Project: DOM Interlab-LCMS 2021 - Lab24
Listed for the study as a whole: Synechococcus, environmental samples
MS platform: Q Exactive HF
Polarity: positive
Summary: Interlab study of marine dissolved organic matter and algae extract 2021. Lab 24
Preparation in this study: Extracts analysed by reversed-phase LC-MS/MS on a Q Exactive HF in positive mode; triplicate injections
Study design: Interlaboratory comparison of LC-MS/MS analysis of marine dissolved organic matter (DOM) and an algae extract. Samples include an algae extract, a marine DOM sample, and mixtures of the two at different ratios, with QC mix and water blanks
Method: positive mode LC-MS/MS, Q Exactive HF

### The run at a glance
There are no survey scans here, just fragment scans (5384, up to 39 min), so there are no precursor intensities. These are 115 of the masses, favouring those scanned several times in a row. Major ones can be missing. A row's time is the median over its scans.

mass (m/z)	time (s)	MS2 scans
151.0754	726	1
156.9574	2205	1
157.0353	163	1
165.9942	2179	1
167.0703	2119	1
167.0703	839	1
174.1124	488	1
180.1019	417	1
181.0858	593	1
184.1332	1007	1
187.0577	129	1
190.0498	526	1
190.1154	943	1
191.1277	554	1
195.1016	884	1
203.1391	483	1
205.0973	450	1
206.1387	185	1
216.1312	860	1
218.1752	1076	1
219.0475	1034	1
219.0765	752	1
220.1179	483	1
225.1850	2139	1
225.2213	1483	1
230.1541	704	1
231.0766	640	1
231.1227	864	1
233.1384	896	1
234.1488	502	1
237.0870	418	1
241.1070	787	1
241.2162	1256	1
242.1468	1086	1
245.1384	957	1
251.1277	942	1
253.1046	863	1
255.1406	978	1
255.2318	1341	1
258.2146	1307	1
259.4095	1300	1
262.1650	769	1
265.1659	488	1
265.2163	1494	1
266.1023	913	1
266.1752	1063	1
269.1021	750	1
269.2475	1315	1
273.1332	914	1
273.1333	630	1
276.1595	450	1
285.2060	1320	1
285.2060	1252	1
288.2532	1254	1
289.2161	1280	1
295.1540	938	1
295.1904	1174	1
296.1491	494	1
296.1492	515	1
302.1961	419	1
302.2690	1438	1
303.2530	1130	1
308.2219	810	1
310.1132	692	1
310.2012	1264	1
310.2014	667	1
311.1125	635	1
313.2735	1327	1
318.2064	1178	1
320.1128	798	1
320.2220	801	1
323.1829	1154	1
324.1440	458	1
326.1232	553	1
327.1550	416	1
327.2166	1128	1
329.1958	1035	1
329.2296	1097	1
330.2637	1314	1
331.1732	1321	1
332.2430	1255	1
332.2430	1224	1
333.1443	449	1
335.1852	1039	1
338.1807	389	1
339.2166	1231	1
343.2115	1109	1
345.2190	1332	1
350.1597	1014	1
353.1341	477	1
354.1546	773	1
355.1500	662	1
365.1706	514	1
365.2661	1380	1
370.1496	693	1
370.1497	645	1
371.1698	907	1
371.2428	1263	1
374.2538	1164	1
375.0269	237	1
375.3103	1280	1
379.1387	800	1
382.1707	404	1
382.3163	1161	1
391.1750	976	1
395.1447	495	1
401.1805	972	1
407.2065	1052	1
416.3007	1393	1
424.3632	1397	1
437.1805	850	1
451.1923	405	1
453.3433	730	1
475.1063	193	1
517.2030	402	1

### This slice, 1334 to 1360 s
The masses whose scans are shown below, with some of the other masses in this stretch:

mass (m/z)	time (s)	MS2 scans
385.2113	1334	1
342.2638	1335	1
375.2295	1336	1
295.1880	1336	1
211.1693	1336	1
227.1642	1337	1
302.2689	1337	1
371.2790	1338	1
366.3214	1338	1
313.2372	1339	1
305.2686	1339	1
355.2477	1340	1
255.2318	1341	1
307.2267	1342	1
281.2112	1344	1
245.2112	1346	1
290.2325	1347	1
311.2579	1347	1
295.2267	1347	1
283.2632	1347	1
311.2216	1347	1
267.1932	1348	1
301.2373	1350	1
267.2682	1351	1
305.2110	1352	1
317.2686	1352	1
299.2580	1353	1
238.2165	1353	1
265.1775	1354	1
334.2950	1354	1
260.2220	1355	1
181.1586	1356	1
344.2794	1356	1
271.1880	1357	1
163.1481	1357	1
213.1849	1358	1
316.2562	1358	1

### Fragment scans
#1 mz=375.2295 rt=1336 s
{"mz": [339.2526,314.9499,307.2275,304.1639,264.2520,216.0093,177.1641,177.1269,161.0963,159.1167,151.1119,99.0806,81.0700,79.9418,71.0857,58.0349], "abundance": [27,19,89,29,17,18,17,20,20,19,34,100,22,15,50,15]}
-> Losses from the precursor: HCl to 339.2526. Small ions: 159.1167 C12H15+, 151.1119 C10H15O+, 99.0806 C6H11O+, 81.0700 C6H9+, 71.0857 C5H11+. Ranked ion formulas (unconfirmed): C19H36O5P+, score 0.16. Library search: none.

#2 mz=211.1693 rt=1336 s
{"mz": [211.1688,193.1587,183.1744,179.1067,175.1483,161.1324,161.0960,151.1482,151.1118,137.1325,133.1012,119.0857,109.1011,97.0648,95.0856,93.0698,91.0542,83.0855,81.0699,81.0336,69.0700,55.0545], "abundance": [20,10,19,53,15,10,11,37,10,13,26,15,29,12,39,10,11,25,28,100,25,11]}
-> Composition C13H23O2+; not identified further. A better scan would help confirm this.
Annotated peaks:
- 55.0545 C4H7+ (loss of C9H16O2)
- 69.0700 C5H9+ (loss of C8H14O2)
- 81.0336 C5H5O+ (loss of C8H18O)
- 81.0699 C6H9+ (loss of C7H14O2)
- 83.0855 C6H11+ (loss of C7H12O2)
- 91.0542 C7H7+
- 93.0698 C7H9+ (loss of C6H14O2)
- 95.0856 C7H11+ (loss of C6H12O2)
- 97.0648 C6H9O+ (loss of C7H14O)
- 109.1011 C8H13+ (loss of C5H10O2)
- 133.1012 C10H13+
- 137.1325 C10H17+ (loss of C3H6O2)
- 151.1118 C10H15O+ (loss of C3H8O)
- 151.1482 C11H19+ (loss of C2H4O2)
- 161.1324 C12H17+
- 175.1483 C13H19+ (loss of 2 H2O)
- 183.1744 C12H23O+ (loss of CO)
- 193.1587 C13H21O+ (loss of H2O)
- 211.1688 precursor

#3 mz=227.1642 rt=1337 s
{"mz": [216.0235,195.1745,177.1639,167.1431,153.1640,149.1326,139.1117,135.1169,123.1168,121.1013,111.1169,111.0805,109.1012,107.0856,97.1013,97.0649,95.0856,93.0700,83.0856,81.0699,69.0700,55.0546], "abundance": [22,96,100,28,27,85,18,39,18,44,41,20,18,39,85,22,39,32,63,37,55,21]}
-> Composition C13H23O3+; not identified further.
Annotated peaks:
- 55.0546 C4H7+ (loss of C9H16O3)
- 69.0700 C5H9+ (loss of C8H14O3)
- 81.0699 C6H9+ (loss of C7H14O3)
- 83.0856 C6H11+ (loss of C7H12O3)
- 93.0700 C7H9+ (loss of C6H14O3)
- 95.0856 C7H11+ (loss of C6H12O3)
- 97.0649 C6H9O+ (loss of C7H14O2)
- 97.1013 C7H13+ (loss of C6H10O3)
- 107.0856 C8H11+ (loss of C5H12O3)
- 109.1012 C8H13+ (loss of C5H10O3)
- 111.0805 C7H11O+ (loss of C6H12O2)
- 111.1169 C8H15+ (loss of C5H8O3)
- 121.1013 C9H13+ (loss of C4H10O3)
- 123.1168 C9H15+ (loss of C4H8O3)
- 135.1169 C10H15+ (loss of C3H8O3)
- 139.1117 C9H15O+ (loss of C4H8O2)
- 149.1326 C11H17+ (loss of C2H6O3)
- 153.1640 C11H21+ (loss of C2H2O3)
- 167.1431 C11H19O+ (loss of C2H4O2)

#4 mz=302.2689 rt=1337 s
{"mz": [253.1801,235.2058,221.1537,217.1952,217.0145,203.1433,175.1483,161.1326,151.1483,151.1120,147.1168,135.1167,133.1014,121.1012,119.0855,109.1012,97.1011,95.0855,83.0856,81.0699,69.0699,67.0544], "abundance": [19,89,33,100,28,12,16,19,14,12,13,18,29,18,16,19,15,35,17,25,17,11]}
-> C17H36NO3+; most likely C17H32O3 as [M+NH4]+. No structure assigned.
Annotated peaks:
- 67.0544 C5H7+
- 69.0699 C5H9+
- 81.0699 C6H9+
- 83.0856 C6H11+
- 95.0855 C7H11+
- 97.1011 C7H13+
- 109.1012 C8H13+
- 119.0855 C9H11+
- 121.1012 C9H13+
- 133.1014 C10H13+
- 135.1167 C10H15+
- 147.1168 C11H15+
- 151.1120 C10H15O+
- 151.1483 C11H19+
- 161.1326 C12H17+
- 217.1952 C16H25+
- 235.2058 C16H27O+

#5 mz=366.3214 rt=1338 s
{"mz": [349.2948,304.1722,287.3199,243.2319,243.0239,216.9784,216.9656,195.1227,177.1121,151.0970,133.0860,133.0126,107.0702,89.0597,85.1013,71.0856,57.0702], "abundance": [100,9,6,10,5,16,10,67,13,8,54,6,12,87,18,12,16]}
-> C19H44NO5+; most likely C19H40O5 as [M+NH4]+. No structure assigned. Class: Organooxygen compounds.
Annotated peaks:
- 57.0702 C4H9+
- 71.0856 C5H11+
- 85.1013 C6H13+
- 107.0702 C4H11O3+
- 151.0970 C6H15O4+
- 195.1227 C8H19O5+ (loss of C11H25N)
- 349.2948 C19H41O5+ (loss of NH3)
Ranked candidates for C19H40O5 [M+NH4]+:
- 2-[2-[2-(2-undecoxyethoxy)ethoxy]ethoxy]ethanol, CCCCCCCCCCCOCCOCCOCCOCCO (0.50)
- 2-[2-[2-[2-(9-methyldecoxy)ethoxy]ethoxy]ethoxy]ethanol, CC(C)CCCCCCCCOCCOCCOCCOCCO (0.04)
- something else (0.46)

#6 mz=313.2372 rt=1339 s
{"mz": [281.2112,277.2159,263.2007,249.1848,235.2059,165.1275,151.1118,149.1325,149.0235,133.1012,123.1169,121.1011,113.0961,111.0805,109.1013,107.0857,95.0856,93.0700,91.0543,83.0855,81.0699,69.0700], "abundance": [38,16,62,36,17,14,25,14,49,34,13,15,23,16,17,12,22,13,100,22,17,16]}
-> Composition C18H33O4+; not identified further.
Annotated peaks:
- 69.0700 C5H9+
- 81.0699 C6H9+
- 83.0855 C6H11+
- 91.0543 C7H7+
- 93.0700 C7H9+
- 95.0856 C7H11+
- 107.0857 C8H11+
- 109.1013 C8H13+
- 111.0805 C7H11O+
- 113.0961 C7H13O+
- 121.1011 C9H13+ (loss of C9H20O4)
- 123.1169 C9H15+ (loss of C9H18O4)
- 133.1012 C10H13+
- 149.1325 C11H17+ (loss of C7H16O4)
- 151.1118 C10H15O+ (loss of C8H18O3)
- 165.1275 C11H17O+ (loss of C7H16O3)
- 235.2059 C16H27O+ (loss of C2H6O3)
- 249.1848 C16H25O2+
- 263.2007 C17H27O2+
- 277.2159 C18H29O2+ (loss of 2 H2O)
- 281.2112 C17H29O3+ (loss of CH4O)

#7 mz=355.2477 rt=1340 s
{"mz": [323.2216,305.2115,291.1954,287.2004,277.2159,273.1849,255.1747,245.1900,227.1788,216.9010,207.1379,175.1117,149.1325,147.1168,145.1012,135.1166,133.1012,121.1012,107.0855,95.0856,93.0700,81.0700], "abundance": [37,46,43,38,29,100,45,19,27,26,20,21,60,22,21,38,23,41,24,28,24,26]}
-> C20H35O5+; most likely C20H34O5 as [M+H]+. No structure assigned.
Annotated peaks:
- 81.0700 C6H9+
- 93.0700 C7H9+
- 95.0856 C7H11+
- 107.0855 C8H11+
- 121.1012 C9H13+
- 133.1012 C10H13+
- 135.1166 C10H15+
- 145.1012 C11H13+
- 147.1168 C11H15+
- 149.1325 C11H17+
- 175.1117 C12H15O+
- 207.1379 C13H19O2+ (loss of C7H16O3)
- 227.1788 C17H23+
- 245.1900 C17H25O+
- 255.1747 C18H23O+
- 273.1849 C18H25O2+
- 277.2159 C18H29O2+ (loss of C2H6O3)
- 287.2004 C19H27O2+
- 291.1954 C18H27O3+
- 305.2115 C19H29O3+
- 323.2216 C19H31O4+ (loss of CH4O)

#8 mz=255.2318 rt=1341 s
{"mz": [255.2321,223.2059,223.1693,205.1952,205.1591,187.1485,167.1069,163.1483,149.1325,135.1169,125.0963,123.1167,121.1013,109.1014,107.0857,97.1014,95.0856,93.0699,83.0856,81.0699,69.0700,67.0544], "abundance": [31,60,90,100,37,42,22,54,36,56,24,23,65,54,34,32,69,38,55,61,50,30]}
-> A weak lead: FA 15:1 methyl ester, C16H30O2, [M+H]+.
Annotated peaks:
- 67.0544 C5H7+ (loss of C11H24O2)
- 69.0700 C5H9+ (loss of C11H22O2)
- 81.0699 C6H9+ (loss of C10H22O2)
- 83.0856 C6H11+ (loss of C10H20O2)
- 93.0699 C7H9+
- 95.0856 C7H11+ (loss of C9H20O2)
- 97.1014 C7H13+ (loss of C9H18O2)
- 107.0857 C8H11+
- 109.1014 C8H13+ (loss of C8H18O2)
- 121.1013 C9H13+
- 123.1167 C9H15+ (loss of C7H16O2)
- 125.0963 C8H13O+ (loss of C8H18O)
- 135.1169 C10H15+
- 205.1952 C15H25+
- 223.2059 C15H27O+ (loss of CH4O)
- 255.2321 precursor

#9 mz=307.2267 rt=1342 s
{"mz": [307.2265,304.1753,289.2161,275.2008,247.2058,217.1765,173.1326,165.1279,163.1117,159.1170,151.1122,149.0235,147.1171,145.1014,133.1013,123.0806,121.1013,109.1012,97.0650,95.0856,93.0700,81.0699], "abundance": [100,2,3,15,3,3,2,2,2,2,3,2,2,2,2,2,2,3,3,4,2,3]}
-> Best ion formula, uncertain: C19H31O3+. A better scan would help confirm this.
Annotated peaks:
- 81.0699 C6H9+
- 93.0700 C7H9+
- 95.0856 C7H11+
- 97.0650 C6H9O+
- 109.1012 C8H13+ (loss of C11H18O3)
- 121.1013 C9H13+ (loss of C10H18O3)
- 123.0806 C8H11O+ (loss of C11H20O2)
- 133.1013 C10H13+ (loss of C9H18O3)
- 145.1014 C11H13+ (loss of C8H18O3)
- 147.1171 C11H15+ (loss of C8H16O3)
- 151.1122 C10H15O+ (loss of C9H16O2)
- 159.1170 C12H15+ (loss of C7H16O3)
- 163.1117 C11H15O+ (loss of C8H16O2)
- 165.1279 C11H17O+ (loss of C8H14O2)
- 173.1326 C13H17+ (loss of C6H14O3)
- 247.2058 C17H27O+ (loss of C2H4O2)
- 275.2008 C18H27O2+ (loss of CH4O)
- 289.2161 C19H29O2+ (loss of H2O)
- 307.2265 precursor

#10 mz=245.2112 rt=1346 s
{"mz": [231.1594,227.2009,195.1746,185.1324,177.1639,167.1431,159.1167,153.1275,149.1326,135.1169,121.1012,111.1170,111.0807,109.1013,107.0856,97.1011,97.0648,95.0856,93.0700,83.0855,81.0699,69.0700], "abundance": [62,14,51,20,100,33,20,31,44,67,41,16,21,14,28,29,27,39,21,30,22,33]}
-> C14H29O3+; most likely C14H28O3 as [M+H]+. No structure assigned.
Annotated peaks:
- 69.0700 C5H9+ (loss of C9H20O3)
- 81.0699 C6H9+
- 83.0855 C6H11+ (loss of C8H18O3)
- 93.0700 C7H9+
- 95.0856 C7H11+
- 97.0648 C6H9O+
- 97.1011 C7H13+ (loss of C7H16O3)
- 107.0856 C8H11+
- 109.1013 C8H13+
- 111.0807 C7H11O+
- 111.1170 C8H15+ (loss of C6H14O3)
- 121.1012 C9H13+
- 149.1326 C11H17+
- 167.1431 C11H19O+
- 177.1639 C13H21+
- 195.1746 C13H23O+
- 227.2009 C14H27O2+ (loss of H2O)

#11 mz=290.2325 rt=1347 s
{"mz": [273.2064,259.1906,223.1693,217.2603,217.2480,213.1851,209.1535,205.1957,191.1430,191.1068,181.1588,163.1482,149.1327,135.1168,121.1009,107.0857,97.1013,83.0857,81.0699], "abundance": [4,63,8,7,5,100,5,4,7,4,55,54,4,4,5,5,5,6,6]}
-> Composition C15H32NO4+; not identified further. Class: Fatty Acyls.
Annotated peaks:
- 81.0699 C6H9+
- 83.0857 C6H11+
- 97.1013 C7H13+ (loss of C8H19NO4)
- 107.0857 C8H11+
- 121.1009 C9H13+
- 135.1168 C10H15+
- 149.1327 C11H17+
- 163.1482 C12H19+
- 181.1588 C12H21O+
- 191.1430 C13H19O+
- 209.1535 C13H21O2+
- 213.1851 C13H25O2+ (loss of C2H7NO2)
- 223.1693 C14H23O2+
- 259.1906 C14H27O4+ (loss of CH5N)
- 273.2064 C15H29O4+ (loss of NH3)

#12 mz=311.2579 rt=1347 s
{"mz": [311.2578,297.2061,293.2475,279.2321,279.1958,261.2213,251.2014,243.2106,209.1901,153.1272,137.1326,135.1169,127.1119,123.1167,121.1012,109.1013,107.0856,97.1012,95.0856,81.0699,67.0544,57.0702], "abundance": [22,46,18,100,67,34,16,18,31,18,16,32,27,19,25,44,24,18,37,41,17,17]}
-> Composition C19H35O3+; not identified further.
Annotated peaks:
- 57.0702 C4H9+
- 67.0544 C5H7+
- 81.0699 C6H9+
- 95.0856 C7H11+
- 97.1012 C7H13+
- 107.0856 C8H11+
- 109.1013 C8H13+
- 121.1012 C9H13+ (loss of C10H22O3)
- 123.1167 C9H15+ (loss of C10H20O3)
- 127.1119 C8H15O+ (loss of C11H20O2)
- 135.1169 C10H15+ (loss of C9H20O3)
- 137.1326 C10H17+ (loss of C9H18O3)
- 153.1272 C10H17O+ (loss of C9H18O2)
- 209.1901 C14H25O+ (loss of C5H10O2)
- 243.2106 C18H27+
- 251.2014 C16H27O2+ (loss of C3H8O)
- 261.2213 C18H29O+
- 279.2321 C18H31O2+ (loss of CH4O)
- 293.2475 C19H33O2+ (loss of H2O)
- 311.2578 precursor

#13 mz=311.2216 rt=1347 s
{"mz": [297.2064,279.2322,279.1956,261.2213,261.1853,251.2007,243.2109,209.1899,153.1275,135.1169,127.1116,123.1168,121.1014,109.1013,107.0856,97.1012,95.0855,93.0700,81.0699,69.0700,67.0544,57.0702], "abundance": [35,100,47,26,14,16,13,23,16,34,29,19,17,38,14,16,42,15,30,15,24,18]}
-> Composition C18H31O4+; not identified further.
Annotated peaks:
- 57.0702 C4H9+
- 67.0544 C5H7+
- 69.0700 C5H9+
- 81.0699 C6H9+
- 93.0700 C7H9+
- 95.0855 C7H11+
- 97.1012 C7H13+
- 107.0856 C8H11+
- 109.1013 C8H13+
- 121.1014 C9H13+ (loss of C9H18O4)
- 123.1168 C9H15+ (loss of C9H16O4)
- 127.1116 C8H15O+ (loss of C10H16O3)
- 135.1169 C10H15+ (loss of C8H16O4)
- 153.1275 C10H17O+ (loss of C8H14O3)
- 209.1899 C14H25O+ (loss of C4H6O3)
- 251.2007 C16H27O2+ (loss of C2H4O2)
- 261.1853 C17H25O2+
- 279.1956 C17H27O3+ (loss of CH4O)
- 297.2064 C17H29O4+ (loss of CH2)

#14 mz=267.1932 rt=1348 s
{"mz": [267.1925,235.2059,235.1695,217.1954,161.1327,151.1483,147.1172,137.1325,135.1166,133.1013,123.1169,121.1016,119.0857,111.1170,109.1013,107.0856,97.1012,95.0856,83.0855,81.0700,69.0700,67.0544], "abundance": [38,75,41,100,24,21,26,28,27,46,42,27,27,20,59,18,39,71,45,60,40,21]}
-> C14H28NaO3+; most likely C14H28O3 as [M+Na]+. No structure assigned. Another ion of the same compound would help confirm this.
Annotated peaks:
- 67.0544 C5H7+
- 69.0700 C5H9+ (loss of C9H19NaO3)
- 81.0700 C6H9+
- 83.0855 C6H11+ (loss of C8H17NaO3)
- 95.0856 C7H11+
- 97.1012 C7H13+ (loss of C7H15NaO3)
- 107.0856 C8H11+
- 109.1013 C8H13+
- 111.1170 C8H15+ (loss of C6H13NaO3)
- 119.0857 C9H11+
- 121.1016 C9H13+
- 123.1169 C9H15+
- 133.1013 C10H13+
- 135.1166 C10H15+
- 137.1325 C10H17+
- 147.1172 C11H15+
- 151.1483 C11H19+
- 161.1327 C12H17+
- 267.1925 precursor

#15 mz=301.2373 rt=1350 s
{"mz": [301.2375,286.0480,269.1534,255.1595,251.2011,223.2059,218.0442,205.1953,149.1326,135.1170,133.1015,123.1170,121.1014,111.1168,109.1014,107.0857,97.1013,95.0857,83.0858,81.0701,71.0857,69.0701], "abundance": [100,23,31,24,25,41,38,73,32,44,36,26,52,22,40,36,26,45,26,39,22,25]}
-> C17H33O4+; most likely C17H32O4 as [M+H]+. No structure assigned.
Annotated peaks:
- 69.0701 C5H9+
- 71.0857 C5H11+
- 81.0701 C6H9+
- 83.0858 C6H11+
- 95.0857 C7H11+
- 97.1013 C7H13+
- 107.0857 C8H11+
- 109.1014 C8H13+ (loss of C9H20O4)
- 111.1168 C8H15+ (loss of C9H18O4)
- 121.1014 C9H13+
- 123.1170 C9H15+ (loss of C8H18O4)
- 133.1015 C10H13+
- 135.1170 C10H15+
- 149.1326 C11H17+
- 205.1953 C15H25+
- 223.2059 C15H27O+ (loss of C2H6O3)
- 251.2011 C16H27O2+
- 301.2375 precursor

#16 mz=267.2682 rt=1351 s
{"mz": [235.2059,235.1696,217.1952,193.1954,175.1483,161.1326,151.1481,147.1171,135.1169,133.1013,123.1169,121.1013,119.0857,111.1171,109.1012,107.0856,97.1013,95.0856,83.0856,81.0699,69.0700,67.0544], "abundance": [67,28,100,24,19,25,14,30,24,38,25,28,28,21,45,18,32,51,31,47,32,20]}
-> Composition C18H35O+; not identified further.
Annotated peaks:
- 67.0544 C5H7+
- 69.0700 C5H9+ (loss of C13H26O)
- 81.0699 C6H9+ (loss of C12H26O)
- 83.0856 C6H11+ (loss of C12H24O)
- 95.0856 C7H11+ (loss of C11H24O)
- 97.1013 C7H13+ (loss of C11H22O)
- 107.0856 C8H11+
- 109.1012 C8H13+ (loss of C10H22O)
- 111.1171 C8H15+ (loss of C10H20O)
- 121.1013 C9H13+
- 123.1169 C9H15+ (loss of C9H20O)
- 135.1169 C10H15+
- 151.1481 C11H19+ (loss of C7H16O)
- 193.1954 C14H25+ (loss of C4H10O)

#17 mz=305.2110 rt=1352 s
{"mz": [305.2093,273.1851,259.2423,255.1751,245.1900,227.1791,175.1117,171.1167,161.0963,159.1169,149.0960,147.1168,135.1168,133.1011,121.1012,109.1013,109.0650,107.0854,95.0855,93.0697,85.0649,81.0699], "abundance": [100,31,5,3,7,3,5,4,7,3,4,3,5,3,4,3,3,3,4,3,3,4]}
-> Losses from the precursor: CH4O to 273.1851, C2H4O2 to 245.1900. Ranked ion formulas (unconfirmed): C19H29O3+, score 0.89. Under C19H29O3+: assigned ions: 273.1851 C18H25O2+, 255.1751 C18H23O+, 245.1900 C17H25O+, 227.1791 C17H23+, 175.1117 C12H15O+, 171.1167 C13H15+, 161.0963 C11H13O+, 159.1169 C12H15+, 149.0960 C10H13O+, 147.1168 C11H15+, 135.1168 C10H15+, 133.1011 C10H13+, 121.1012 C9H13+, 109.1013 C8H13+, 109.0650 C7H9O+, 107.0854 C8H11+, 95.0855 C7H11+, 93.0697 C7H9+, 85.0649 C5H9O+, 81.0699 C6H9+. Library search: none. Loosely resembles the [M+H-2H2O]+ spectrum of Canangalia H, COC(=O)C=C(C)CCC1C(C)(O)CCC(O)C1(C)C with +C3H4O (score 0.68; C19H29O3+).

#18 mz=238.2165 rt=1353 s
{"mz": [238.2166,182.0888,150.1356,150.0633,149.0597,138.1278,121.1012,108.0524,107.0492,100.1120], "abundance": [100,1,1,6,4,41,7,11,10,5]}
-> C15H28NO+; most likely C15H27NO as [M+H]+. No structure assigned.
Annotated peaks:
- 100.1120 C6H14N+ (loss of C9H14O)
- 107.0492 C7H7O+
- 121.1012 C9H13+ (loss of C6H15NO)
- 138.1278 C9H16N+ (loss of C6H12O)
- 238.2166 precursor

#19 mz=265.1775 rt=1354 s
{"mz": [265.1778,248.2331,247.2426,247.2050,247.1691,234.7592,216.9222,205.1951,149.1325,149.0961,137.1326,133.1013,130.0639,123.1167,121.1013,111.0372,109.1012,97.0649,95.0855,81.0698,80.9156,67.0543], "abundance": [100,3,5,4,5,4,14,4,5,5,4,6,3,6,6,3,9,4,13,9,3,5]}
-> Small ions: 137.1326 C10H17+, 123.1167 C9H15+, 109.1012 C8H13+, 97.0649 C6H9O+, 95.0855 C7H11+, 81.0698 C6H9+, 67.0543 C5H7+. No confident formula. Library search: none.

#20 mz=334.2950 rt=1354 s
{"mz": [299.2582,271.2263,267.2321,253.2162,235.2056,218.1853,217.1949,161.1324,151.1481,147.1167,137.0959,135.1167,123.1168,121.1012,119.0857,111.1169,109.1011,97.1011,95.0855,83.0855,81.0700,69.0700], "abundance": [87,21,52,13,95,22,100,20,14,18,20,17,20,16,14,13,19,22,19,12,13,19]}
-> Tentatively methyl 10-hydroxy-9-methoxyhexadecanoate, CCCCCCC(O)C(CCCCCCCC(=O)OC)OC or a related isomer (C18H36O4, [M+NH4]+). Class: Fatty Acyls.
Annotated peaks:
- 69.0700 C5H9+
- 81.0700 C6H9+
- 83.0855 C6H11+
- 95.0855 C7H11+
- 97.1011 C7H13+
- 109.1011 C8H13+
- 111.1169 C8H15+
- 119.0857 C9H11+
- 121.1012 C9H13+
- 123.1168 C9H15+
- 135.1167 C10H15+
- 137.0959 C9H13O+
- 147.1167 C11H15+
- 151.1481 C11H19+
- 161.1324 C12H17+
- 217.1949 C16H25+
- 235.2056 C16H27O+
- 253.2162 C16H29O2+
- 267.2321 C17H31O2+
- 271.2263 C16H31O3+
- 299.2582 C18H35O3+ (loss of H2O + NH3)
Ranked candidates for C18H36O4 [M+NH4]+:
- methyl 10-hydroxy-9-methoxyhexadecanoate, CCCCCCC(O)C(CCCCCCCC(=O)OC)OC (0.27)
- something else (0.73)

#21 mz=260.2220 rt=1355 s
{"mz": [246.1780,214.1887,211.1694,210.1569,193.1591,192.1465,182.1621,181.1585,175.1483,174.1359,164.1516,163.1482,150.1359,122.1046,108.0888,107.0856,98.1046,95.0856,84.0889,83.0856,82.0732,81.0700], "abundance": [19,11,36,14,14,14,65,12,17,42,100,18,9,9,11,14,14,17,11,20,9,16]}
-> C14H30NO3+; most likely C14H26O3 as [M+NH4]+. No structure assigned.

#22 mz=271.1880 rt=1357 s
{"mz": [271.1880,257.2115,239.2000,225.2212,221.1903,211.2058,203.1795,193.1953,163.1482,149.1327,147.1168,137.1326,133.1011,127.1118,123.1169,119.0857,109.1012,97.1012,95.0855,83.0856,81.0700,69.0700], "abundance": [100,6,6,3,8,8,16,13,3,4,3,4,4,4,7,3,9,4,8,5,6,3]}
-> Small ions: 69.0700 C5H9+. No confident formula. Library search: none.

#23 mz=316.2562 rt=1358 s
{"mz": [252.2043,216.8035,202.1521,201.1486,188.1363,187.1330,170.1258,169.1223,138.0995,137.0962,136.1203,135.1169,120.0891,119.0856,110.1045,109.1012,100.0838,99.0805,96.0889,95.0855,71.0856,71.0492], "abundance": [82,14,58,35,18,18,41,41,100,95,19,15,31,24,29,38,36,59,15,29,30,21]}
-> Composition C18H35O4+; not identified further. The selected precursor is its M+1 isotope peak.

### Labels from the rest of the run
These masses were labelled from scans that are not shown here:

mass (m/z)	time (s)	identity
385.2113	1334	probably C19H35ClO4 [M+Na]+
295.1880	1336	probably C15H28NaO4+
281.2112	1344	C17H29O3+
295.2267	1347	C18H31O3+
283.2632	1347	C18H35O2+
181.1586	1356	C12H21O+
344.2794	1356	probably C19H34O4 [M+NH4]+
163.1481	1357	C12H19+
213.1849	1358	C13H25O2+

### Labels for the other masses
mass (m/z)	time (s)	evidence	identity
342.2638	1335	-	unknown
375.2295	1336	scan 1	unknown
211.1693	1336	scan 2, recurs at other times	probably C13H23O2+ (perhaps background, or a peak's tail)
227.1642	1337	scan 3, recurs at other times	C13H23O3+ (perhaps background, or a peak's tail)
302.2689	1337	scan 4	probably C17H32O3 [M+NH4]+
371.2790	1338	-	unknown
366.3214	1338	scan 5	probably C19H40O5 [M+NH4]+
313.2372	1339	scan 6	C18H33O4+
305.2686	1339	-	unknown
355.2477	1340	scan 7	probably C20H34O5 [M+H]+
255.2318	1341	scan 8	tentatively FA 15:1 methyl ester, C16H30O2 [M+H]+
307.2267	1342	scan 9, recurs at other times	tentatively C19H31O3+ (perhaps background, or a peak's tail)
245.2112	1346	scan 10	probably C14H28O3 [M+H]+
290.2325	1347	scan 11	C15H32NO4+
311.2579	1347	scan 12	C19H35O3+
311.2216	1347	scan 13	C18H31O4+
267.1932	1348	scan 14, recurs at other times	probably C14H28O3 [M+Na]+ (perhaps background, or a peak's tail)
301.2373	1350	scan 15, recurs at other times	probably C17H32O4 [M+H]+ (perhaps background, or a peak's tail)
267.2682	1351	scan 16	C18H35O+
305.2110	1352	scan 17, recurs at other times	unknown (perhaps background, or a peak's tail)
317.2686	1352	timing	probably [M+H]+ of the molecule that gives 334.2950 (tentatively methyl 10-hydroxy-9-methoxyhexadecanoate or an isomer)
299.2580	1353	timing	probably [M+H-H2O]+ of the molecule that gives 334.2950 (tentatively methyl 10-hydroxy-9-methoxyhexadecanoate or an isomer)
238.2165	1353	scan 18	probably C15H27NO [M+H]+
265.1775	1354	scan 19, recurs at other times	unknown (perhaps background, or a peak's tail)
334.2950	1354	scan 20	tentatively methyl 10-hydroxy-9-methoxyhexadecanoate or an isomer, C18H36O4 [M+NH4]+
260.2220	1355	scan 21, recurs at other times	probably C14H26O3 [M+NH4]+ (perhaps background, or a peak's tail)
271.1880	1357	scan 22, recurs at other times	unknown (perhaps background, or a peak's tail)
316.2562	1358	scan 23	perhaps an isotope peak of C18H35O4+

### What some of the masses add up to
- At 1354 s, 3 masses probably come from one molecule, tentatively methyl 10-hydroxy-9-methoxyhexadecanoate or an isomer (C18H36O4): 334.2950 [M+NH4]+, 317.2686 [M+H]+ and 299.2580 [M+H-H2O]+.